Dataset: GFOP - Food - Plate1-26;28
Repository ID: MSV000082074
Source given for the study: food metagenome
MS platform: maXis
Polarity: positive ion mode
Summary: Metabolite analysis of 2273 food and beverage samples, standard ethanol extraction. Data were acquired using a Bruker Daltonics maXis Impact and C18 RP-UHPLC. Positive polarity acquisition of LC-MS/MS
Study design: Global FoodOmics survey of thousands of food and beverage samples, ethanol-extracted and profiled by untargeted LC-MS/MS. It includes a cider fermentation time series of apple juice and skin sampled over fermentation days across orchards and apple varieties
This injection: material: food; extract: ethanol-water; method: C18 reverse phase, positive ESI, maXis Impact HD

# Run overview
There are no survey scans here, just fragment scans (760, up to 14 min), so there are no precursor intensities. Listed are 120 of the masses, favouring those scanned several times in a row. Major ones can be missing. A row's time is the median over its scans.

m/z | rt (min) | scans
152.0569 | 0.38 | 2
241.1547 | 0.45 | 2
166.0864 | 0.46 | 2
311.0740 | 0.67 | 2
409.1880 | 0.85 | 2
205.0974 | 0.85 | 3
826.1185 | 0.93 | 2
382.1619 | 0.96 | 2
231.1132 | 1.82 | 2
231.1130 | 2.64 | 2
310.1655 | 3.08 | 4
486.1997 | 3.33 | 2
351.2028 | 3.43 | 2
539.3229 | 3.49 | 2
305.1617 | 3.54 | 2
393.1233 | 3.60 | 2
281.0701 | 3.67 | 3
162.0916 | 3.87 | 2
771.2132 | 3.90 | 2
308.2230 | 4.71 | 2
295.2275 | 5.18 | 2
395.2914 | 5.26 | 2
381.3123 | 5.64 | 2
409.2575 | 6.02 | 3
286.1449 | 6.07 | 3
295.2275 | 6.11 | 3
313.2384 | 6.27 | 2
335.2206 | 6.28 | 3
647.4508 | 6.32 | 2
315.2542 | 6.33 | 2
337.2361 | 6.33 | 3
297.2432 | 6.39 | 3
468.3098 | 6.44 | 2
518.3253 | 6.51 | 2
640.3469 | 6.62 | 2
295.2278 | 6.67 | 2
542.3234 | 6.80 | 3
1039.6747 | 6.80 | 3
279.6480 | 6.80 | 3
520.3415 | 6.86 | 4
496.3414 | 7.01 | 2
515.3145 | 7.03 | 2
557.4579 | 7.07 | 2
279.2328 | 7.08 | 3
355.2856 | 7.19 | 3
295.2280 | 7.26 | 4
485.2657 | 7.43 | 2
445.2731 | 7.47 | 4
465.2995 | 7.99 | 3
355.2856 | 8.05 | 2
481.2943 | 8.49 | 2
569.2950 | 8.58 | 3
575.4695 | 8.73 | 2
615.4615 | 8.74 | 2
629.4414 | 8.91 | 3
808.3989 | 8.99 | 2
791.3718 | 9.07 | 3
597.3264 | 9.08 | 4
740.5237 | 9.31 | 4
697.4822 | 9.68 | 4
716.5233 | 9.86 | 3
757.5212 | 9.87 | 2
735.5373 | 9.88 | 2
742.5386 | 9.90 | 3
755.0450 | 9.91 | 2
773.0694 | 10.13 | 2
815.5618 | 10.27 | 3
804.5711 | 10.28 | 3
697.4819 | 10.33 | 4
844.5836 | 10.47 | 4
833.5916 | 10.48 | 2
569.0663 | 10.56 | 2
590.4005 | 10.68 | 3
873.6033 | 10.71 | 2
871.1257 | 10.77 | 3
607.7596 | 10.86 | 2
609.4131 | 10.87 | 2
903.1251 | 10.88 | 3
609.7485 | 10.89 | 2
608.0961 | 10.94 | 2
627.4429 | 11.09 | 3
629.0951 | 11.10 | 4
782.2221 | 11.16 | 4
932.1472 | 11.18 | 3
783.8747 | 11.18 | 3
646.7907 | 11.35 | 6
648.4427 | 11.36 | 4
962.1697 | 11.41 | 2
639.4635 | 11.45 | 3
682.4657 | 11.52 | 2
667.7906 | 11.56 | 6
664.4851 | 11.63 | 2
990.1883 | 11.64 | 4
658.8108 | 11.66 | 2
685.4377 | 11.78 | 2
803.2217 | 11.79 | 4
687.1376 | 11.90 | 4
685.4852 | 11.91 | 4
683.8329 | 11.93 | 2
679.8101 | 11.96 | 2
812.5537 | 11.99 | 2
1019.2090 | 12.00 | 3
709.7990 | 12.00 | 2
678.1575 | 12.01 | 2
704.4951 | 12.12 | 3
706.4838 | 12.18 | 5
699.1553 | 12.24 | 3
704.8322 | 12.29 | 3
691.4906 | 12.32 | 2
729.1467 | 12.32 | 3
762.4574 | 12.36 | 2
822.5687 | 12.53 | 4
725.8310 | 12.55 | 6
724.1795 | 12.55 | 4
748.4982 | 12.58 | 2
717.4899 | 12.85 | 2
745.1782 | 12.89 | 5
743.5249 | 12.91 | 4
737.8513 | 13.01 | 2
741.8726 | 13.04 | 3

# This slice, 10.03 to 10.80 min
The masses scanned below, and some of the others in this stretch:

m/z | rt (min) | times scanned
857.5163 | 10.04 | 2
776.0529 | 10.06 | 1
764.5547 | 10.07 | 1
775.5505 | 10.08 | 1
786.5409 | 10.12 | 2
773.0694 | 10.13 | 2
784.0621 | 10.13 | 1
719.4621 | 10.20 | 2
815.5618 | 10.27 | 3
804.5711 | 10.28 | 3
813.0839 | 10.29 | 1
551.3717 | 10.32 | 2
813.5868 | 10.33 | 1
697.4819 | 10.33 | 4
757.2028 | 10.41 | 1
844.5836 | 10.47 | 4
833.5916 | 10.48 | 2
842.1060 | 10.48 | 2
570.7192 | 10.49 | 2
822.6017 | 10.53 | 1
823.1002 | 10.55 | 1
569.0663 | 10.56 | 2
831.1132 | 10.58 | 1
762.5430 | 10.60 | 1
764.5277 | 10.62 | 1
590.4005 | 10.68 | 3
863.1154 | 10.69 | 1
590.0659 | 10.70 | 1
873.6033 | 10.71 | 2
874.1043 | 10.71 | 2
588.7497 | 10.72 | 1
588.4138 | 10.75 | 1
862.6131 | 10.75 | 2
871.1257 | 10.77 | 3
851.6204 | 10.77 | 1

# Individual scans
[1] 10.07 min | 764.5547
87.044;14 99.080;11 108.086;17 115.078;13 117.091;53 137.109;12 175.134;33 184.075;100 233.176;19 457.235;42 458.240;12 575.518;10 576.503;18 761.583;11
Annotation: Fragments with one fitting formula: 117.091 C6H13O2+, 87.044 C4H7O2+.

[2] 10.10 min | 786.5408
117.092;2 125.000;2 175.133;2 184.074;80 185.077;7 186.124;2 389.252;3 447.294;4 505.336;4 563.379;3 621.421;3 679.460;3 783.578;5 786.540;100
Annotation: Ion formula probably C44H78NNaO7P+. This ion alone may not settle the call.

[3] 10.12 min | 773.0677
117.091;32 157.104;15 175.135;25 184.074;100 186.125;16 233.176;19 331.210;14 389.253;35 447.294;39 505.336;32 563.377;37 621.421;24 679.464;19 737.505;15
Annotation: No confident match or formula.

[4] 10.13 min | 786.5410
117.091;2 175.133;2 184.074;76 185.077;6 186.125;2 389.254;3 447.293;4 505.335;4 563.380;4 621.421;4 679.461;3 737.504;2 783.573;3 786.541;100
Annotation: Ion formula probably C44H78NNaO7P+. This ion alone may not settle the call.

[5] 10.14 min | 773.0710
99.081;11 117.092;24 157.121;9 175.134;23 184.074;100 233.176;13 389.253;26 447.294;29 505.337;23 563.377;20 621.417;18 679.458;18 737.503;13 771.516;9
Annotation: Fragments with one fitting formula: 117.092 C6H13O2+, 99.081 C6H11O+.

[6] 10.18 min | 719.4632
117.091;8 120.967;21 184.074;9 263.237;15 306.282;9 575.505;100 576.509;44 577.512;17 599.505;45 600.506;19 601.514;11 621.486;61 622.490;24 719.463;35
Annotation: Ion formula probably C39H69NaO8P+.
Peak assignments: 117.091 = C6H13O2+; 263.237 = C18H31O+; 599.505 = C37H68NaO4+ (loss of C2HO4P); 621.486 = C39H66NaO4+ (loss of H3PO4); 719.463 = C39H69NaO8P+ precursor

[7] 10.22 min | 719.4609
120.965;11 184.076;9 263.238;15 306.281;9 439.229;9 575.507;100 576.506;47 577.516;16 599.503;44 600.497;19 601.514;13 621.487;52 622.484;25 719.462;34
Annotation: Ion formula probably C39H69NaO8P+.
Peak assignments: 263.238 = C18H31O+; 575.507 = C37H67O4+ (loss of C2H2NaO4P); 599.503 = C37H68NaO4+ (loss of C2HO4P); 621.487 = C39H66NaO4+ (loss of H3PO4); 719.462 = C39H69NaO8P+ precursor

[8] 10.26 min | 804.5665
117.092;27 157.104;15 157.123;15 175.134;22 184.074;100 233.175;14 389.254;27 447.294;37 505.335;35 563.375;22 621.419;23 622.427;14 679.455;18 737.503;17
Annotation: Fragments with one fitting formula: 157.123 C9H17O2+, 117.092 C6H13O2+.

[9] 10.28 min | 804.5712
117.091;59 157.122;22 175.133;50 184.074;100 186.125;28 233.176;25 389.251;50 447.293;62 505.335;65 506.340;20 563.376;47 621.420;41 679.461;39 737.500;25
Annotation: Fragments with one fitting formula: 117.091 C6H13O2+.

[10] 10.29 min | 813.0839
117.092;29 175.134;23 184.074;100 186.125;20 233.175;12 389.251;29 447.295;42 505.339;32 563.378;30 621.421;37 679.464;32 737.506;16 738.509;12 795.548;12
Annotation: Fragments with one fitting formula: 117.092 C6H13O2+.

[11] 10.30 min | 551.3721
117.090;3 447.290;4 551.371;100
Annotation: Ion formula probably C33H52NaO5+. This ion alone may not settle the call.

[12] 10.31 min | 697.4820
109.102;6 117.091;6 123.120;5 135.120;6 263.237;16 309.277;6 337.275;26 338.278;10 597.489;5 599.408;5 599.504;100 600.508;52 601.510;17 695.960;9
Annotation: Tentatively the lipid PA 36:4 (C39H69O8P, [M+H]+). This scan alone may not settle the call.
Peak assignments: 109.102 = C8H13+; 117.091 = C6H13O2+; 263.237 = C18H31O+; 337.275 = C21H37O3+; 597.489 = C39H65O4+; 599.408 = C33H60O7P+ (loss of C6H10O); 599.504 = C39H67O4+ (loss of H3PO4)

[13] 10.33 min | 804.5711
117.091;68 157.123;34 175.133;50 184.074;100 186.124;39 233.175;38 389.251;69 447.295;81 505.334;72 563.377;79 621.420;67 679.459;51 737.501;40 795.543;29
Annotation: Fragments with one fitting formula: 157.123 C9H17O2+, 117.091 C6H13O2+.

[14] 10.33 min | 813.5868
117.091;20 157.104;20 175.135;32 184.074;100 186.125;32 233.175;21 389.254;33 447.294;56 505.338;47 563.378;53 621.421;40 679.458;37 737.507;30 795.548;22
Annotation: Fragments with one fitting formula: 117.091 C6H13O2+.

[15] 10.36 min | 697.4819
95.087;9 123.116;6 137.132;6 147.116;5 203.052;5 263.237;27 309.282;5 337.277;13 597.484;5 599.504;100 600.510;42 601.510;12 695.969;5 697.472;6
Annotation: Tentatively the lipid PA 36:4 (C39H69O8P, [M+H]+). This scan alone may not settle the call.
Peak assignments: 137.132 = C10H17+; 263.237 = C18H31O+; 599.504 = C39H67O4+ (loss of H3PO4)

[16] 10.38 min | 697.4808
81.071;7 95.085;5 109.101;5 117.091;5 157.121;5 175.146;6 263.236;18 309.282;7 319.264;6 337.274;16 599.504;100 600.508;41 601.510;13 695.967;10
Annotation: Tentatively the lipid PA 36:4 (C39H69O8P, [M+H]+). This scan alone may not settle the call.
Peak assignments: 95.085 = C7H11+; 109.101 = C8H13+; 117.091 = C6H13O2+; 319.264 = C21H35O2+; 337.274 = C21H37O3+; 599.504 = C39H67O4+ (loss of H3PO4)

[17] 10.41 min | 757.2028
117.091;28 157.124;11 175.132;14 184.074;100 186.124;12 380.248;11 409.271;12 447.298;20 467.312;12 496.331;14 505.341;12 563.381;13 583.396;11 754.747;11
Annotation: Unassigned.

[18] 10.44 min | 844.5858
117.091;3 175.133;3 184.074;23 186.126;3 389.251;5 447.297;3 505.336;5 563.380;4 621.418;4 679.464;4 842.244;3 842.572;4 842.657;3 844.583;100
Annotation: Ion formula probably C49H83NO8P+. This scan alone may not settle the call.
Peak assignments: 117.091 = C6H13O2+; 175.133 = C9H19O3+; 184.074 = C5H15NO4P+; 844.583 = C49H83NO8P+ precursor

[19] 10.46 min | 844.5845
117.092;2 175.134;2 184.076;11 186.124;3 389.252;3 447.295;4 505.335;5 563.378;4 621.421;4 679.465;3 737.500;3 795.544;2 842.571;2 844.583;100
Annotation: Ion formula probably C49H83NO8P+. This scan alone may not settle the call.

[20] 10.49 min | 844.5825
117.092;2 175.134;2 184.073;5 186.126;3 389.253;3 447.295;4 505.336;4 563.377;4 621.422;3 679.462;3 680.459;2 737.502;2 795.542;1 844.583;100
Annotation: Ion formula probably C47H84NNaO8P+. This ion alone may not settle the call.
Peak assignments: 117.092 = C6H13O2+; 175.134 = C9H19O3+; 186.126 = C11H17NNa+; 563.377 = C32H54NO5P+•; 679.462 = C38H66NO7P+•; 737.502 = C41H72NO8P+•; 844.583 = C47H84NNaO8P+ precursor

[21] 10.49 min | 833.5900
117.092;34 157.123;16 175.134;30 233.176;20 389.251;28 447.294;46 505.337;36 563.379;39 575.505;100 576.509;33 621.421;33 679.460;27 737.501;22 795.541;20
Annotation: Fragments with one fitting formula: 157.123 C9H17O2+.

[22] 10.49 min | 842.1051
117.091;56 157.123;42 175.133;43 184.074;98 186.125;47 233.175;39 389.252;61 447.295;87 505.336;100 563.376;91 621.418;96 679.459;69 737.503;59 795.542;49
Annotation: Fragments with one fitting formula: 157.123 C9H17O2+.

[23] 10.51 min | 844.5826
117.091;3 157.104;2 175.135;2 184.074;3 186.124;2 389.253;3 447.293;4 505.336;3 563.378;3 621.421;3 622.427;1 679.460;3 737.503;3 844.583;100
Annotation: Ion formula probably C47H84NNaO8P+. This ion alone may not settle the call.

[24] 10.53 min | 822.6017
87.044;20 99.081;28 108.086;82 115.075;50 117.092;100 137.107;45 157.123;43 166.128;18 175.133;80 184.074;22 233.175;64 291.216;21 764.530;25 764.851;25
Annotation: The ion is C47H85NO8P+. This scan alone may not settle the call.

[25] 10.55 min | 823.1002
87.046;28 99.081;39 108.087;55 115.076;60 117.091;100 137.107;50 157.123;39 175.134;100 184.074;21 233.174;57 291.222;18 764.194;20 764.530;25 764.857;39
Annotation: Fragments with one fitting formula: 157.123 C9H17O2+, 117.091 C6H13O2+, 115.076 C6H11O2+, 99.081 C6H11O+.

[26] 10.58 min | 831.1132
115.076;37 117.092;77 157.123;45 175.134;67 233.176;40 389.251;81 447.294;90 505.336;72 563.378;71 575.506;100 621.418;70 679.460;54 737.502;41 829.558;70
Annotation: Fragments with one fitting formula: 157.123 C9H17O2+, 117.092 C6H13O2+, 115.076 C6H11O2+.

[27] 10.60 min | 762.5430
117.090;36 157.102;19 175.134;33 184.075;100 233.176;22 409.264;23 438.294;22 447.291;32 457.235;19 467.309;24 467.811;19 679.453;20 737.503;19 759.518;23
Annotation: ether phosphatidylcholine; PC O-36:7; C44H76NO7P; [M+H]+.
Peak assignments: 117.090 = C6H13O2+; 157.102 = C12H13+; 175.134 = C9H19O3+; 233.176 = C12H25O4+; 447.291 = C26H42NO3P+•; 457.235 = C23H38O7P+

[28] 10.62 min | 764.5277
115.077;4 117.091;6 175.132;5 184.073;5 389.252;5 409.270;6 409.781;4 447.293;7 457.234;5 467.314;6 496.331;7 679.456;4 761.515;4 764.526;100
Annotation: Ion formula probably C43H75NO8P+. This scan alone may not settle the call.

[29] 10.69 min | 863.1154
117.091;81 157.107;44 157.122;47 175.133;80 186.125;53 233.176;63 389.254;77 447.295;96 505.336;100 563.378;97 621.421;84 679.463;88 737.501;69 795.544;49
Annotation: No confident match or formula.

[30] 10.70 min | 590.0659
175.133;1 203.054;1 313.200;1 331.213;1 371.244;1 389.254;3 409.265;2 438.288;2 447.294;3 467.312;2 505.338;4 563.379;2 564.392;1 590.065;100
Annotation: Likely inorganic or metal-containing ion. This scan alone may not settle the call.

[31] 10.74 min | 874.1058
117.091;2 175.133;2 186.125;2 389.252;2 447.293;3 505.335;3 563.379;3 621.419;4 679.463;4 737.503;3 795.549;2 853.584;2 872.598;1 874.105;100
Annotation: Fragments with one fitting formula: 117.091 C6H13O2+.

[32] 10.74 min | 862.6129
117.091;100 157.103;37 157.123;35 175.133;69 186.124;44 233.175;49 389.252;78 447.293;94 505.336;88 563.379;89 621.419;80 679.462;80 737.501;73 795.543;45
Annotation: Fragments with one fitting formula: 157.123 C9H17O2+, 117.091 C6H13O2+.

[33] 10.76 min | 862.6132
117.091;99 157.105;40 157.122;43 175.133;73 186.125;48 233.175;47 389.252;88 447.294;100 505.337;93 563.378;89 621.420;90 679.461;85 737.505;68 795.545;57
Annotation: Fragments with one fitting formula: 157.122 C9H17O2+, 117.091 C6H13O2+.

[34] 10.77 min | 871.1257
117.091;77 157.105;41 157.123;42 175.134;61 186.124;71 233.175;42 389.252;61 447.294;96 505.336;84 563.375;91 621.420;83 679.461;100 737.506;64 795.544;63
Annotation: Fragments with one fitting formula: 157.123 C9H17O2+, 117.091 C6H13O2+.

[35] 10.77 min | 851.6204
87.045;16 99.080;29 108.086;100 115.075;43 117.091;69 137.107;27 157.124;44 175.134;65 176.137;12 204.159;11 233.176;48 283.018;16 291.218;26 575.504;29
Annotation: Fragments with one fitting formula: 137.107 C8H13N2+, 117.091 C6H13O2+, 87.045 C4H7O2+.

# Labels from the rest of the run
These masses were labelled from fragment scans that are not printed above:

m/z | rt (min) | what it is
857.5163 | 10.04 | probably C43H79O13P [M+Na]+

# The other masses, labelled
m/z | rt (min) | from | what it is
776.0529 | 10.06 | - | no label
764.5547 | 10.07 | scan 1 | no label
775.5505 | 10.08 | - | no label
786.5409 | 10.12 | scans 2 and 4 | tentatively C44H78NNaO7P+
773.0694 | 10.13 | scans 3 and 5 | no label
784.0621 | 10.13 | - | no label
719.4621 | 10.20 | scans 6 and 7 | tentatively C39H69NaO8P+
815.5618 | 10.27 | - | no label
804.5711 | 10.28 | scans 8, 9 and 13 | no label
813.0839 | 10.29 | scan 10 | no label
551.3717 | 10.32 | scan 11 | tentatively C33H52NaO5+
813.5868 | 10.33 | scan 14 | no label
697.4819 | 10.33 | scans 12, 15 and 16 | tentatively PA 36:4, C39H69O8P [M+H]+
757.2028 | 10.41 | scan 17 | no label
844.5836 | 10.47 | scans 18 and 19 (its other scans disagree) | tentatively C49H83NO8P+
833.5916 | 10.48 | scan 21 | no label
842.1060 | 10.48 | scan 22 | no label
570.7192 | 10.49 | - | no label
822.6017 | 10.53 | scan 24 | probably C47H85NO8P+
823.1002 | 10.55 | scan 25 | no label
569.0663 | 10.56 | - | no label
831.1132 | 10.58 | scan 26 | no label
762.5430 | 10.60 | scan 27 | PC O-36:7, C44H76NO7P [M+H]+
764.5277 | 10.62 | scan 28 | tentatively C43H75NO8P+
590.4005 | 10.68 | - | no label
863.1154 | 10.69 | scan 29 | no label
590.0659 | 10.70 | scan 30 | probably an inorganic or metal-containing ion
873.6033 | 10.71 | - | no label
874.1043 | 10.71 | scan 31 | no label
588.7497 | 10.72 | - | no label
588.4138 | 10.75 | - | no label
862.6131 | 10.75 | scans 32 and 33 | no label
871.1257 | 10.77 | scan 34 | no label
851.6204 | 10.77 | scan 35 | no label